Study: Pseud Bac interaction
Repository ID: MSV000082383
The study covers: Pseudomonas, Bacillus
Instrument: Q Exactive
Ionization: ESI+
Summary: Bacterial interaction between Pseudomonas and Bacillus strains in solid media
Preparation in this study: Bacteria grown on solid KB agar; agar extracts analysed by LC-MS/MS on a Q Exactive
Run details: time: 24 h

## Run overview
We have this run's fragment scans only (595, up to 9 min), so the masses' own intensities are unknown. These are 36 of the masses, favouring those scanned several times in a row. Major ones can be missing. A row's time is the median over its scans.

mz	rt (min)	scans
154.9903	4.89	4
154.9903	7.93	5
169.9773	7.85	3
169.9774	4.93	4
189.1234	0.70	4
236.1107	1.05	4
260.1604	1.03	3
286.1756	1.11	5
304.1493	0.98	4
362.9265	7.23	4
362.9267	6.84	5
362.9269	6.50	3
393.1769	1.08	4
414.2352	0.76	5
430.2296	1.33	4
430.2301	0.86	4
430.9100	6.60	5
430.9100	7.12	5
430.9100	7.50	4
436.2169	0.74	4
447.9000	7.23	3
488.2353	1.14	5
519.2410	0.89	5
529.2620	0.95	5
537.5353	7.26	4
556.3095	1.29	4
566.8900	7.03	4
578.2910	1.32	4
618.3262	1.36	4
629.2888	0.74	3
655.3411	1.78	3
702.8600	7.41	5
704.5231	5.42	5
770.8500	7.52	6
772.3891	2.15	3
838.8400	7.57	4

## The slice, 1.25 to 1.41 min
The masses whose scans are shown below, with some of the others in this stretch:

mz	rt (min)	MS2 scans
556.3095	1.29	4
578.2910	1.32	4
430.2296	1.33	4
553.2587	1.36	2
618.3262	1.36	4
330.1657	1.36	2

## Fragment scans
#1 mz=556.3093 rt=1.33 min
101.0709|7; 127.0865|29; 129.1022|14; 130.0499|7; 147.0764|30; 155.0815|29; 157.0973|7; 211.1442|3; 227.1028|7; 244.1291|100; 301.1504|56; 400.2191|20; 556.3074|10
Likely formula C24H41N7O8 ([M+H]+, ion C24H42N7O8+). (p = 0.97).
Assigned peaks: m/z 556.3074 C24H42N7O8+ (precursor); m/z 400.2191 C17H30N5O6+ (C7H12N2O2 lost); m/z 301.1504 C12H21N4O5+; m/z 244.1291 C10H18N3O4+; m/z 227.1028 C10H15N2O4+; m/z 157.0973 C7H13N2O2+; m/z 155.0815 C7H11N2O2+; m/z 147.0764 C5H11N2O3+; m/z 130.0499 C5H8NO3+; m/z 129.1022 C6H13N2O+; m/z 127.0865 C6H11N2O+; m/z 101.0709 C4H9N2O+

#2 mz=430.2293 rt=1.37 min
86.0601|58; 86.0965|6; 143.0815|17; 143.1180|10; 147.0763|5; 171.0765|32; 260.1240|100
Likely formula C18H31N5O7 ([M+H]+, ion C18H32N5O7+). (p = 1.00). Likely class: Carboxylic acids and derivatives.
Assigned peaks: m/z 260.1240 C10H18N3O5+ (C8H14N2O2 lost); m/z 171.0765 C7H11N2O3+; m/z 147.0763 C5H11N2O3+; m/z 143.1180 C7H15N2O+; m/z 143.0815 C6H11N2O2+; m/z 86.0965 C5H12N+; m/z 86.0601 C4H8NO+
Possible structures for C18H31N5O7 [M+H]+ (probability): 0.08 CC(C)CC(NC(=O)CN)C(=O)N1CC(O)CC1C(=O)NCC(=O)NC(C)C(=O)O (in silico); 0.03 CCC(C)C(NC(=O)CN)C(=O)N1CC(O)CC1C(=O)NCC(=O)NC(C)C(=O)O (in silico); 0.89 not listed

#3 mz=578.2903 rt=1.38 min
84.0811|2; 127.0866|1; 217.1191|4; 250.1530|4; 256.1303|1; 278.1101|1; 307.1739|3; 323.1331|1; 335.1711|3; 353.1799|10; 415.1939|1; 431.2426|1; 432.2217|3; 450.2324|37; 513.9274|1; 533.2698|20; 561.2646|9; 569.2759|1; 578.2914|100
Appears at about the same time as scan 1, and together they fit one molecule, C24H41N7O8, as [M+H]+ there and [M+Na]+ here. The ion is then C24H41N7NaO8+.
Assigned peaks: m/z 578.2914 C24H41N7NaO8+ (precursor); m/z 561.2646 C24H38N6NaO8+ (NH3 lost); m/z 533.2698 C23H38N6NaO7+ (CH3NO lost); m/z 250.1530 C11H21N3NaO2+; m/z 84.0811 C5H10N+

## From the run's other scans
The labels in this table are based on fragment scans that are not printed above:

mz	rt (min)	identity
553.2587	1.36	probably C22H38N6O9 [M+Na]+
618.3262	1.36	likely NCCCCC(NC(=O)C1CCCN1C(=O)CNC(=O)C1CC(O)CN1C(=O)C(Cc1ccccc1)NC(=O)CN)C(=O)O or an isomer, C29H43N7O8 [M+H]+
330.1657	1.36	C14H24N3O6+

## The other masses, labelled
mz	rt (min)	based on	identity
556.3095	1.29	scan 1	probably C24H41N7O8 [M+H]+
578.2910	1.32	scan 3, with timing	probably [M+Na]+ of the molecule that gives 556.3095 (C24H41N7O8)
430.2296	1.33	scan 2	probably C18H31N5O7 [M+H]+

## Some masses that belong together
- At 1.29 min, 2 masses probably come from one molecule, C24H41N7O8: 556.3095 [M+H]+ and 578.2910 [M+Na]+.